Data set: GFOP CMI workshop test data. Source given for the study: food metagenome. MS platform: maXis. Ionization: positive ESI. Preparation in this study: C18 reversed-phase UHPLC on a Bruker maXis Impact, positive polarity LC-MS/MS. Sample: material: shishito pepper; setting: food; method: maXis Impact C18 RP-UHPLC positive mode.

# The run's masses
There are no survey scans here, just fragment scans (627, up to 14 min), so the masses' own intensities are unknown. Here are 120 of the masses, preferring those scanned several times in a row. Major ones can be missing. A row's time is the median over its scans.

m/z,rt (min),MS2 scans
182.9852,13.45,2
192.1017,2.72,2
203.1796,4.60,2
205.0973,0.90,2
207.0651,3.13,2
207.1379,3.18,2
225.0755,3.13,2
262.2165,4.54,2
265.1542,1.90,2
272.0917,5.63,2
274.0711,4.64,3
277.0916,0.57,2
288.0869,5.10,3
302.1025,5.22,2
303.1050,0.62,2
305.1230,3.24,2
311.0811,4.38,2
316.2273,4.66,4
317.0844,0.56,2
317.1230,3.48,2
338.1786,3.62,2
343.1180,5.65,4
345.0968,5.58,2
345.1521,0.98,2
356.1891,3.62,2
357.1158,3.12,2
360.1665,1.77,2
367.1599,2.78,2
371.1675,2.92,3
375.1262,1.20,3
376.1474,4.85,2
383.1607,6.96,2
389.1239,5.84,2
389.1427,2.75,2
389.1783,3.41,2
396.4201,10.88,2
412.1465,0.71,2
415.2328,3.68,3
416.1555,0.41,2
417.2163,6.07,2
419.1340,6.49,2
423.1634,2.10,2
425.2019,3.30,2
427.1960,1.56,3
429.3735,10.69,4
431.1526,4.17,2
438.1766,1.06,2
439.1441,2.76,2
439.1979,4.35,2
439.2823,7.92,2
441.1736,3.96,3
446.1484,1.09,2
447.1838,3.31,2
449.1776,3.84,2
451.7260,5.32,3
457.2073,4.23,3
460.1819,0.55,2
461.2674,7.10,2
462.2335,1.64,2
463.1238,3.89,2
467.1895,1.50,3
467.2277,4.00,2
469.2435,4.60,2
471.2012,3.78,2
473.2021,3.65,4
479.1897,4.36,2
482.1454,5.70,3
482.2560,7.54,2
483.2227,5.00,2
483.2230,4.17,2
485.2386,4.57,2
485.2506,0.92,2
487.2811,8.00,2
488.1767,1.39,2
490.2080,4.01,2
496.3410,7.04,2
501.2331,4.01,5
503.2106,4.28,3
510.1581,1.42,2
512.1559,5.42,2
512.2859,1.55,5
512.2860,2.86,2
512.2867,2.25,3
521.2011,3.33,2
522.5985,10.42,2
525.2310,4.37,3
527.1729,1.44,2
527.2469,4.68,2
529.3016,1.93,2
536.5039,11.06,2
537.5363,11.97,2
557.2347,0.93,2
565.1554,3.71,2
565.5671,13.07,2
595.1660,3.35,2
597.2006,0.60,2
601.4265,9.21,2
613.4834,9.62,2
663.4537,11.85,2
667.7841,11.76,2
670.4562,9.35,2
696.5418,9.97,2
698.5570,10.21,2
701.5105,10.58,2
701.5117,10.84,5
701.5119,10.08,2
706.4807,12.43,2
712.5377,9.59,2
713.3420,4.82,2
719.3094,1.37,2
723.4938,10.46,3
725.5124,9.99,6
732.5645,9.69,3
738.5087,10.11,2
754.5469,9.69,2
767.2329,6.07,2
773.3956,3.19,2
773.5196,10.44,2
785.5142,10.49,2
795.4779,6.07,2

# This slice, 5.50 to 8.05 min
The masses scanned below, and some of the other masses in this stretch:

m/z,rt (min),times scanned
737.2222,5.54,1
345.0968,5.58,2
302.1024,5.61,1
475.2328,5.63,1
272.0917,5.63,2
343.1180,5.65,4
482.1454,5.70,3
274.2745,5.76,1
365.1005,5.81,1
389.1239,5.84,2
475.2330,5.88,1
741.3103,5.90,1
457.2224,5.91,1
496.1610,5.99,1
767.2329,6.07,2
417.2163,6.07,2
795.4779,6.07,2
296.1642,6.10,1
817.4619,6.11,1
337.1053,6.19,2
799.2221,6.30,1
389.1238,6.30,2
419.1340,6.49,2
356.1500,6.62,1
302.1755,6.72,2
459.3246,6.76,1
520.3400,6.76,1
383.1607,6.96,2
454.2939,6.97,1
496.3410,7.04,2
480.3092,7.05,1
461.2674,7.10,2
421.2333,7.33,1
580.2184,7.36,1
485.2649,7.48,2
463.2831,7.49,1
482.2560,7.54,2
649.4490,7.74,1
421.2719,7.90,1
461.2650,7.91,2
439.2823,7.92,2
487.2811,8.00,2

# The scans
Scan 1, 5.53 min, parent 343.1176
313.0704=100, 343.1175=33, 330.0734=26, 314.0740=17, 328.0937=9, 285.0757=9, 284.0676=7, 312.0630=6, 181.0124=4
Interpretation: C19H18O6, [M+H]+: 6-Demethoxytangeretin or an isomer (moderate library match). COc1ccc(-c2cc(=O)c3c(OC)cc(OC)c(OC)c3o2)cc1.
Peak formulas, by exact mass:
  181.0124 C8H5O5+ loss of C11H14O
  285.0757 C16H13O5+ loss of C3H6O
  313.0704 C17H13O6+ loss of C2H6
  343.1175 C19H19O6+ (precursor)

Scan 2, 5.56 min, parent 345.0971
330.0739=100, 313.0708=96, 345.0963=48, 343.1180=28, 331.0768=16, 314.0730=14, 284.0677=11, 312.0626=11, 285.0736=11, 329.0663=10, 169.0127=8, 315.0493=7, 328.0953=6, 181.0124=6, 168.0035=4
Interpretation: Tentatively Eupatorin, COc1ccc(-c2cc(=O)c3c(O)c(OC)c(OC)cc3o2)cc1O (C18H16O7, [M+H]+).
Candidates for C18H16O7 [M+H]+, with the chance of each:
  Eupatorin, COc1ccc(-c2cc(=O)c3c(O)c(OC)c(OC)cc3o2)cc1O, p=0.58
  Cirsilineol, COc1cc(-c2cc(=O)c3c(O)c(OC)c(OC)cc3o2)ccc1O, p=0.09
  something else, p=0.33
Peak formulas, by exact mass:
  169.0127 C7H5O5+ loss of C11H12O2
  181.0124 C8H5O5+ loss of C10H12O2
  284.0677 C16H12O5+•
  312.0626 C17H12O6+•
  313.0708 C17H13O6+ loss of CH4O
  315.0493 C16H11O7+ loss of C2H6
  329.0663 C17H13O7+ loss of CH4
  330.0739 C17H14O7+•
  345.0963 C18H17O7+ (precursor)

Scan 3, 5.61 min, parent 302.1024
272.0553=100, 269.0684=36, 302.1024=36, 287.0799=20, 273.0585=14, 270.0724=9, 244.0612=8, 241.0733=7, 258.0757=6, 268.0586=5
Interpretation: Ion C16H16NO5+, likely [M+H]+ of C16H15NO5; structure open.
Peak formulas, by exact mass:
  244.0612 C13H10NO4+ loss of C3H6O
  258.0757 C14H12NO4+ loss of C2H4O
  269.0684 C15H11NO4+•
  272.0553 C14H10NO5+ loss of C2H6
  287.0799 C15H13NO5+•
  302.1024 C16H16NO5+ (precursor)

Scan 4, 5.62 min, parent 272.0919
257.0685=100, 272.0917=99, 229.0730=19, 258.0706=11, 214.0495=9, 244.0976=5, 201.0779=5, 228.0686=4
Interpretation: Ion C15H14NO4+, likely [M+H]+ of C15H13NO4; structure open.
Candidates for C15H13NO4 [M+H]+, with the chance of each:
  6,8-dimethoxy-3-methyl-9H-carbazole-1,4-dione, COc1cc(OC)c2[nH]c3c(c2c1)C(=O)C(C)=CC3=O, p=0.10
  5,7-dimethoxy-3-methyl-9H-carbazole-1,4-dione, COc1cc(OC)c2c3c([nH]c2c1)C(=O)C=C(C)C3=O, p=0.07
  3,6-dimethoxy-2-methyl-9H-carbazole-1,4-dione, COC1=C(C)C(=O)c2[nH]c3ccc(OC)cc3c2C1=O, p=0.04
  8-hydroxy-3,7-dimethoxy-4-methylindeno[1,2-b]pyridin-5-one, COc1cc2c(cc1O)-c1ncc(OC)c(C)c1C2=O, p=0.03
  something else, p=0.76
Peak formulas, by exact mass:
  214.0495 C12H8NO3+ loss of C3H6O
  229.0730 C13H11NO3+•
  244.0976 C14H14NO3+ loss of CO
  257.0685 C14H11NO4+•
  272.0917 C15H14NO4+ (precursor)

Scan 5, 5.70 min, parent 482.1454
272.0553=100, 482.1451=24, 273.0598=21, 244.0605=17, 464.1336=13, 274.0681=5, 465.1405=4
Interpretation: The ion is C25H24NO9+. Likely class: Benzodioxanes.
Peak formulas, by exact mass:
  244.0605 C13H10NO4+
  272.0553 C14H10NO5+
  464.1336 C25H22NO8+ loss of H2O
  482.1451 C25H24NO9+ (precursor)

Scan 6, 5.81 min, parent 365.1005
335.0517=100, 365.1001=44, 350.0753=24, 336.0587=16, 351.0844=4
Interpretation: Tentatively 6-Demethoxytangeretin, COc1ccc(-c2cc(=O)c3c(OC)cc(OC)c(OC)c3o2)cc1 or a related isomer (C19H18O6, [M+Na]+).
Peak formulas, by exact mass:
  335.0517 C17H12NaO6+ loss of C2H6
  350.0753 C18H15NaO6+•
  351.0844 C18H16NaO6+ loss of CH2
  365.1001 C19H18NaO6+ (precursor)

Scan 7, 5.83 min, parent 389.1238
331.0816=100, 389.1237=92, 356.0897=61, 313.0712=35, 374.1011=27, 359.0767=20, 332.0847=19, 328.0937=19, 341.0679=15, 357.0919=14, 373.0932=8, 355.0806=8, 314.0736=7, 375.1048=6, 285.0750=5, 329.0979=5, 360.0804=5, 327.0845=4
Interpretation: Formula C20H20O8, ion [M+H]+. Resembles Artemetin (c1cc(OC)c(OC)cc1-c1oc2cc(OC)c(OC)c(O)c2c(=O)c1OC) but not peak for peak; possibly an isomer.
Peak formulas, by exact mass:
  285.0750 C16H13O5+ loss of C4H8O3
  313.0712 C17H13O6+ loss of C3H8O2
  328.0937 C18H16O6+•
  331.0816 C17H15O7+ loss of C3H6O
  355.0806 C19H15O7+
  356.0897 C19H16O7+•
  359.0767 C18H15O8+ loss of C2H6
  373.0932 C19H17O8+ loss of CH4
  374.1011 C19H18O8+•
  389.1237 C20H21O8+ (precursor)

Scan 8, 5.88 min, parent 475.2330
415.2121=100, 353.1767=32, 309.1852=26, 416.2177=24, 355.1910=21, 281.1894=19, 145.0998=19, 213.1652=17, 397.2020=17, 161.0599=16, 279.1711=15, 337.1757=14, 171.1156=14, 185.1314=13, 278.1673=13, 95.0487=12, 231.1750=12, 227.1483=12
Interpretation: The ion is C26H35O8+.
Peak formulas, by exact mass:
  95.0487 C6H7O+
  161.0599 C10H9O2+
  231.1750 C16H23O+
  278.1673 C20H22O+•
  281.1894 C20H25O+ loss of C6H10O7
  309.1852 C21H25O2+ loss of C5H10O6
  355.1910 C22H27O4+ loss of C4H8O4
  397.2020 C24H29O5+ loss of C2H6O3
  415.2121 C24H31O6+ loss of C2H4O2

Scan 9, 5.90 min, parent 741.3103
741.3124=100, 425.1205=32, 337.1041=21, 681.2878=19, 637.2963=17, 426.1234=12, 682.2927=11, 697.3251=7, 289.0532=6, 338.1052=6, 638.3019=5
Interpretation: Best ion formula, uncertain: C37H50NaO14+.
Peak formulas, by exact mass:
  289.0532 C9H14NaO9+
  337.1041 C18H18NaO5+
  425.1205 C21H22NaO8+
  637.2963 C34H46NaO10+ loss of C3H4O4
  681.2878 C35H46NaO12+ loss of C2H4O2
  741.3124 C37H50NaO14+ (precursor)

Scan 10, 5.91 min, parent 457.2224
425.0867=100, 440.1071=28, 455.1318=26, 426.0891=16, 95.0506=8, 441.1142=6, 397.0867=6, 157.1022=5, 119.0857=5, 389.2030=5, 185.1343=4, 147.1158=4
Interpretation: The ion is C26H33O7+. This ion alone may not settle the call. Some main peaks are unassigned, so the spectrum may be mixed.

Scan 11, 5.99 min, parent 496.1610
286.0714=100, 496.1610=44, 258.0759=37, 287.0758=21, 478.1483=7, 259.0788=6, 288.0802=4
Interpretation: Ion C26H26NO9+, likely [M+H]+ of C26H25NO9; structure open.
Candidates for C26H25NO9 [M+H]+, with the chance of each:
  COc1cc(O)c2c(=O)c3ccc4c(c3n(C)c2c1)OC(CO)C(c1cc(OC)c(O)c(OC)c1)O4 (in silico), p=0.14
  something else, p=0.86
Peak formulas, by exact mass:
  258.0759 C14H12NO4+
  286.0714 C15H12NO5+
  478.1483 C26H24NO8+ loss of H2O
  496.1610 C26H26NO9+ (precursor)

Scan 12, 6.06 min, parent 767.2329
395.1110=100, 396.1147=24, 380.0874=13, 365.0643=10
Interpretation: The ion is C40H40NaO14+. Likely class: Flavonoids.
Peak formulas, by exact mass:
  380.0874 C19H17NaO7+•
  395.1110 C20H20NaO7+

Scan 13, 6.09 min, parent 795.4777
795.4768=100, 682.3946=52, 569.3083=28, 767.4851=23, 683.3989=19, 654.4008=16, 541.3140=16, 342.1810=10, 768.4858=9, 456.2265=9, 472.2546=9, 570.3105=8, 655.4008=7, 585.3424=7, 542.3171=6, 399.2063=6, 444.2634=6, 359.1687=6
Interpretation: Ion C41H63N8O8+, likely [M+H]+ of C41H62N8O8; structure open.
Candidates for C41H62N8O8 [M+H]+, with the chance of each:
  CC(C)CC1N=C(O)C(CC(C)C)N=C(O)C(CC(C)C)N=C(O)CN=C(O)CN=C(O)C(Cc2ccccc2)N=C(O)C2CCCN2C(=O)C2CCCN2C1=O, p=0.20
  CCC(C)C1N=C(O)C(CC(C)C)N=C(O)C(CC(C)C)N=C(O)CN=C(O)CN=C(O)C(Cc2ccccc2)N=C(O)C2CCCN2C(=O)C2CCCN2C1=O (in silico), p=0.05
  CCC(C)C1N=C(O)C(CC(C)C)N=C(O)CN=C(O)CN=C(O)C(Cc2ccccc2)N=C(O)C2CCCN2C(=O)C2CCCN2C(=O)C(CC(C)C)N=C1O (in silico), p=0.05
  CCC(C)C1N=C(O)CN=C(O)CN=C(O)C(Cc2ccccc2)N=C(O)C2CCCN2C(=O)C2CCCN2C(=O)C(CC(C)C)N=C(O)C(CC(C)C)N=C1O (in silico), p=0.03
  something else, p=0.67
Peak formulas, by exact mass:
  342.1810 C19H24N3O3+
  359.1687 C13H23N6O6+
  399.2063 C26H27N2O2+
  569.3083 C29H41N6O6+
  767.4851 C40H63N8O7+ loss of CO
  795.4768 C41H63N8O8+ (precursor)

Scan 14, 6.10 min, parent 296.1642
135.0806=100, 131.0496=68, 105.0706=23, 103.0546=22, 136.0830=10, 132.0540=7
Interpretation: The ion is C19H22NO2+. Likely class: Cinnamic acids and derivatives.
Peak formulas, by exact mass:
  103.0546 C8H7+ loss of C11H15NO2
  105.0706 C8H9+ loss of C11H13NO2
  131.0496 C9H7O+ loss of C10H15NO
  135.0806 C9H11O+ loss of C10H11NO

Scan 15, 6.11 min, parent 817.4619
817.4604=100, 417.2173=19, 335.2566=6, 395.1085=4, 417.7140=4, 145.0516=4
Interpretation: Appears at about the same time as scan 13, and together they fit one molecule, C41H62N8O8, as [M+H]+ there and [M+Na]+ here. So this ion is probably C41H62N8NaO8+.
Peak formulas, by exact mass:
  145.0516 C7H5N4+
  817.4604 C41H62N8NaO8+ (precursor)

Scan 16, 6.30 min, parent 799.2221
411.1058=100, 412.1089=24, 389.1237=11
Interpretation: The ion is C40H40NaO16+.
Peak formulas, by exact mass:
  389.1237 C20H21O8+
  411.1058 C20H20NaO8+

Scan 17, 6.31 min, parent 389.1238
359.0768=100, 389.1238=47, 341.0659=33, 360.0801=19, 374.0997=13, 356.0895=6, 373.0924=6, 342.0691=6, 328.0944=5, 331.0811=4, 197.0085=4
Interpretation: [M+H]+, C20H20O8, COc1ccc(-c2cc(=O)c3c(O)c(OC)c(OC)c(OC)c3o2)cc1OC, 5-Demethylnobiletin [level 2].
Peak formulas, by exact mass:
  197.0085 C8H5O6+ loss of C12H16O2
  331.0811 C17H15O7+ loss of C3H6O
  341.0659 C18H13O7+
  359.0768 C18H15O8+ loss of C2H6
  373.0924 C19H17O8+ loss of CH4
  374.0997 C19H18O8+•
  389.1238 C20H21O8+ (precursor)

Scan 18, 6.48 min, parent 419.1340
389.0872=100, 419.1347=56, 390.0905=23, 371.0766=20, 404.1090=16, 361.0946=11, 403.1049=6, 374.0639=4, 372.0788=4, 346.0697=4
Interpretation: Tentatively 7-Hydroxy-3,3',4',5,6,8-hexamethoxyflavone, COc1ccc(-c2oc3c(OC)c(O)c(OC)c(OC)c3c(=O)c2OC)cc1OC or a related isomer (C21H22O9, [M+H]+).
Peak formulas, by exact mass:
  371.0766 C19H15O8+
  389.0872 C19H17O9+ loss of C2H6
  404.1090 C20H20O9+•
  419.1347 C21H23O9+ (precursor)

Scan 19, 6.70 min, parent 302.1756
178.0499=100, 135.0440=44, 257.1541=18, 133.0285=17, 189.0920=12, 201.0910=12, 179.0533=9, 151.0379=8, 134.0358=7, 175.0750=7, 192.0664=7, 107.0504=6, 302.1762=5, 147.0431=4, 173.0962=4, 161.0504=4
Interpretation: Ion C18H24NO3+, likely [M+H]+ of C18H23NO3; structure open.
Peak formulas, by exact mass:
  133.0285 C8H5O2+ loss of C10H19NO
  135.0440 C8H7O2+ loss of C10H17NO
  173.0962 C12H13O+ loss of C6H11NO2
  175.0750 C11H11O2+ loss of C7H13NO
  178.0499 C9H8NO3+ loss of C9H16
  189.0920 C12H13O2+ loss of C6H11NO
  192.0664 C10H10NO3+ loss of C8H14
  201.0910 C13H13O2+ loss of C5H11NO
  257.1541 C17H21O2+ loss of CH3NO
  302.1762 C18H24NO3+ (precursor)

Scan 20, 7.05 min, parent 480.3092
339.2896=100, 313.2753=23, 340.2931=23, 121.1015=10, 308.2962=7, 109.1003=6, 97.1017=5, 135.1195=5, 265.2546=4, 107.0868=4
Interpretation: Level 3: LPE 18:1 | C23H46NO7P | [M+H]+.
Peak formulas, by exact mass:
  97.1017 C7H13+
  109.1003 C8H13+
  121.1015 C9H13+
  308.2962 C20H38NO+ loss of C3H9O6P
  313.2753 C19H37O3+ loss of C4H10NO4P
  339.2896 C21H39O3+ loss of C2H8NO4P

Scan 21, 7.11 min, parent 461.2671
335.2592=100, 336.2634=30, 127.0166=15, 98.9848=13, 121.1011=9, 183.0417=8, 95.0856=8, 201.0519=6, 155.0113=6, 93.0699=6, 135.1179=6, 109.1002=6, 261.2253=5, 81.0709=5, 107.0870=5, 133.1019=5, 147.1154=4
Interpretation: Ion C23H42O7P+, likely [M+H]+ of C23H41O7P; structure open.
Candidates for C23H41O7P [M+H]+, with the chance of each:
  CCC=CCC=CCC=CCCCCCCCC(=O)OCC(O)COP(=O)(O)OCC, p=0.44
  CCC=CCC=CCC=CCCCCCCCC(=O)OC(CO)COP(=O)(O)OCC (in silico), p=0.04
  something else, p=0.52
Peak formulas, by exact mass:
  81.0709 C6H9+
  93.0699 C7H9+
  95.0856 C7H11+
  98.9848 H4O4P+
  121.1011 C9H13+
  127.0166 C2H8O4P+
  133.1019 C10H13+
  135.1179 C10H15+
  155.0113 C3H8O5P+
  183.0417 C5H12O5P+
  201.0519 C5H14O6P+
  335.2592 C21H35O3+ loss of C2H7O4P

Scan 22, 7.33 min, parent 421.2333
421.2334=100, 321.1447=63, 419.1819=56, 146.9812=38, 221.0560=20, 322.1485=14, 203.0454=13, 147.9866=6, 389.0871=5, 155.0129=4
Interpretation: Ion C18H39NaO7P+, likely [M+Na]+ of C18H39O7P; structure open.
Candidates for C18H39O7P [M+Na]+, with the chance of each:
  Tri(butoxyethyl)phosphate, CCCCOCCOP(=O)(OCCOCCCC)OCCOCCCC, p=0.16
  something else, p=0.84
Peak formulas, by exact mass:
  146.9812 C2H5NaO4P+
  203.0454 C6H13NaO4P+
  221.0560 C6H15NaO5P+
  321.1447 C12H27NaO6P+ loss of C6H12O
  421.2334 C18H39NaO7P+ (precursor)

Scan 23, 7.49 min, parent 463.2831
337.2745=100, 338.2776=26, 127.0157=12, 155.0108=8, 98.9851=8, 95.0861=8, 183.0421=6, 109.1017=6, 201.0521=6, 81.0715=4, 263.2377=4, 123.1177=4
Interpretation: Tentatively CCCCCC=CCC=CCCCCCCCC(=O)OCC(O)COP(=O)(O)OCC or a related isomer (C23H43O7P, [M+H]+).
Candidates for C23H43O7P [M+H]+, with the chance of each:
  CCCCCC=CCC=CCCCCCCCC(=O)OCC(O)COP(=O)(O)OCC, p=0.41
  CCCCCC=CCC=CCCCCCCCC(=O)OC(CO)COP(=O)(O)OCC (in silico), p=0.05
  something else, p=0.54
Peak formulas, by exact mass:
  95.0861 C7H11+
  98.9851 H4O4P+
  109.1017 C8H13+
  123.1177 C9H15+
  127.0157 C2H8O4P+
  155.0108 C3H8O5P+
  183.0421 C5H12O5P+
  201.0521 C5H14O6P+
  263.2377 C18H31O+
  337.2745 C21H37O3+ loss of C2H7O4P

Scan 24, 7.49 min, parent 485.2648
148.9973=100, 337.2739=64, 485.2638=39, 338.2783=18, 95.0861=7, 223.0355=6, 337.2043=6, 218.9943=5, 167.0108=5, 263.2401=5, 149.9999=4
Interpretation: Elutes with scan 23, and the two masses fit one molecule, C23H43O7P, as [M+H]+ there and [M+Na]+ here. Tentatively CCCCCC=CCC=CCCCCCCCC(=O)OCC(O)COP(=O)(O)OCC or a related isomer (C23H43O7P, [M+Na]+). Likely class: Glycerophospholipids.
Candidates for C23H43O7P [M+Na]+, with the chance of each:
  CCCCCC=CCC=CCCCCCCCC(=O)OCC(O)COP(=O)(O)OCC, p=0.35
  CCCCCC=CCC=CCCCCCCCC(=O)OCC(O)COP(=O)(OC)OC (in silico), p=0.07
  something else, p=0.58
Peak formulas, by exact mass:
  95.0861 C7H11+
  148.9973 C2H7NaO4P+
  337.2739 C21H37O3+ loss of C2H6NaO4P
  485.2638 C23H43NaO7P+ (precursor)

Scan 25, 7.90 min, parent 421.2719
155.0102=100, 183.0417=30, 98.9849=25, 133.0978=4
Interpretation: The ion is C21H42O6P+. This ion alone may not settle the call.
Peak formulas, by exact mass:
  98.9849 H4O4P+
  155.0102 C3H8O5P+
  183.0417 C5H12O5P+

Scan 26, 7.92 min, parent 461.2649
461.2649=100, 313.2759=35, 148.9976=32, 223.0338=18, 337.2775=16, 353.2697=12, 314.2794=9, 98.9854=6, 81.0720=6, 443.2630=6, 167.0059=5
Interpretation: The ion is C21H43NaO7P+. This ion alone may not settle the call.

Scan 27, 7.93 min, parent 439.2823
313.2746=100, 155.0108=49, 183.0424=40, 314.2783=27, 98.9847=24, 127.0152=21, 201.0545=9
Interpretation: Tentatively CCCCCCCCCCCCCCCC(=O)OCC(O)COP(=O)(O)OCC or a related isomer (C21H43O7P, [M+H]+).
Peak formulas, by exact mass:
  98.9847 H4O4P+
  127.0152 C2H8O4P+
  155.0108 C3H8O5P+
  183.0424 C5H12O5P+
  313.2746 C19H37O3+ loss of C2H7O4P

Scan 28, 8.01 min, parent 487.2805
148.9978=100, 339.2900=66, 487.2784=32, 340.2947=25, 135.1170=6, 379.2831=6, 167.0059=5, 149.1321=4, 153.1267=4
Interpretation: Ion C23H45NaO7P+, likely [M+Na]+ of C23H45O7P; structure open.
Candidates for C23H45O7P [M+Na]+, with the chance of each:
  CCCCCCCCC=CCCCCCCCC(=O)OCC(O)COP(=O)(O)OCC, p=0.45
  CCCCCCCCC=CCCCCCCCC(=O)OCC(O)COP(=O)(OC)OC, p=0.25
  something else, p=0.30
Peak formulas, by exact mass:
  135.1170 C10H15+
  148.9978 C2H7NaO4P+
  149.1321 C11H17+
  153.1267 C10H17O+
  339.2900 C21H39O3+ loss of C2H6NaO4P
  487.2784 C23H45NaO7P+ (precursor)

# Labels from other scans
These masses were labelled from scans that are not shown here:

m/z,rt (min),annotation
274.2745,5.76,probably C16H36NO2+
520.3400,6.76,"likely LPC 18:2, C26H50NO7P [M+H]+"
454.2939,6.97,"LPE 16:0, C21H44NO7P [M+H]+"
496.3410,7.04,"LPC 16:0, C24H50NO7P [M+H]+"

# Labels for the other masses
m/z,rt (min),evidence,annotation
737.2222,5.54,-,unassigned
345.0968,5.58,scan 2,"tentatively Eupatorin, C18H16O7 [M+H]+"
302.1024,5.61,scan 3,probably C16H15NO5 [M+H]+
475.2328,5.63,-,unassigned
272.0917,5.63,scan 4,probably C15H13NO4 [M+H]+
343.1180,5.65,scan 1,"tentatively 6-Demethoxytangeretin or an isomer, C19H18O6 [M+H]+"
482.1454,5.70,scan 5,C25H24NO9+
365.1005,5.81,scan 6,"tentatively 6-Demethoxytangeretin or an isomer, C19H18O6 [M+Na]+"
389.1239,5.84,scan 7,"tentatively Artemetin or an isomer, C20H20O8 [M+H]+"
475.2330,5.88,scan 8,C26H35O8+
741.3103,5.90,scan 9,tentatively C37H50NaO14+
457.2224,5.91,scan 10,probably C26H33O7+ (the spectrum may be mixed)
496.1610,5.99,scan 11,probably C26H25NO9 [M+H]+
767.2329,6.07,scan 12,C40H40NaO14+
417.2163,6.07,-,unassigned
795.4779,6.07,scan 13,probably C41H62N8O8 [M+H]+
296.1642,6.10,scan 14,C19H22NO2+
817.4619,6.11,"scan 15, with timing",probably [M+Na]+ of the molecule that gives 795.4779 (C41H62N8O8)
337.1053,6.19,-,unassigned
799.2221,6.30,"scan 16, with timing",probably [2M+Na]+ of the molecule that gives 389.1238 (putatively 5-Demethylnobiletin)
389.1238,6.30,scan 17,"putatively 5-Demethylnobiletin, C20H20O8 [M+H]+"
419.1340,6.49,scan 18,"tentatively 7-Hydroxy-3,3',4',5,6,8-hexamethoxyflavone or an isomer, C21H22O9 [M+H]+"
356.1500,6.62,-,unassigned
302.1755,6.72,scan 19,probably C18H23NO3 [M+H]+
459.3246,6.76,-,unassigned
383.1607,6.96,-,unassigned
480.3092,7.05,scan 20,"LPE 18:1, C23H46NO7P [M+H]+"
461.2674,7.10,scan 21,probably C23H41O7P [M+H]+
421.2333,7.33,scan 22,probably C18H39O7P [M+Na]+
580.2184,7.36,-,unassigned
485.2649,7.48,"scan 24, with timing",probably [M+Na]+ of the molecule that gives 463.2831 (tentatively CCCCCC=CCC=CCCCCCCCC(=O)OCC(O)COP(=O)(O)OCC or an isomer)
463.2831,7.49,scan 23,"tentatively CCCCCC=CCC=CCCCCCCCC(=O)OCC(O)COP(=O)(O)OCC or an isomer, C23H43O7P [M+H]+"
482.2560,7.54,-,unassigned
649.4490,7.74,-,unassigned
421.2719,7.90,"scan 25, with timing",probably [M+H-H2O]+ of the molecule that gives 439.2823 (tentatively CCCCCCCCCCCCCCCC(=O)OCC(O)COP(=O)(O)OCC or an isomer)
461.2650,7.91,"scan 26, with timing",probably [M+Na]+ of the molecule that gives 439.2823 (tentatively CCCCCCCCCCCCCCCC(=O)OCC(O)COP(=O)(O)OCC or an isomer)
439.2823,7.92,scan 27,"tentatively CCCCCCCCCCCCCCCC(=O)OCC(O)COP(=O)(O)OCC or an isomer, C21H43O7P [M+H]+"
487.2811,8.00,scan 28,probably C23H45O7P [M+Na]+

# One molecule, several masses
- At 6.07 min, 2 masses probably come from one molecule, C41H62N8O8: 795.4779 [M+H]+ and 817.4619 [M+Na]+.
- At 6.30 min, 2 masses probably come from one molecule, putatively 5-Demethylnobiletin (C20H20O8): 389.1238 [M+H]+ and 799.2221 [2M+Na]+.
- At 7.49 min, 2 masses probably come from one molecule, tentatively CCCCCC=CCC=CCCCCCCCC(=O)OCC(O)COP(=O)(O)OCC or an isomer (C23H43O7P): 463.2831 [M+H]+ and 485.2649 [M+Na]+.
- At 7.92 min, 3 masses probably come from one molecule, tentatively CCCCCCCCCCCCCCCC(=O)OCC(O)COP(=O)(O)OCC or an isomer (C21H43O7P): 439.2823 [M+H]+, 461.2650 [M+Na]+ and 421.2719 [M+H-H2O]+.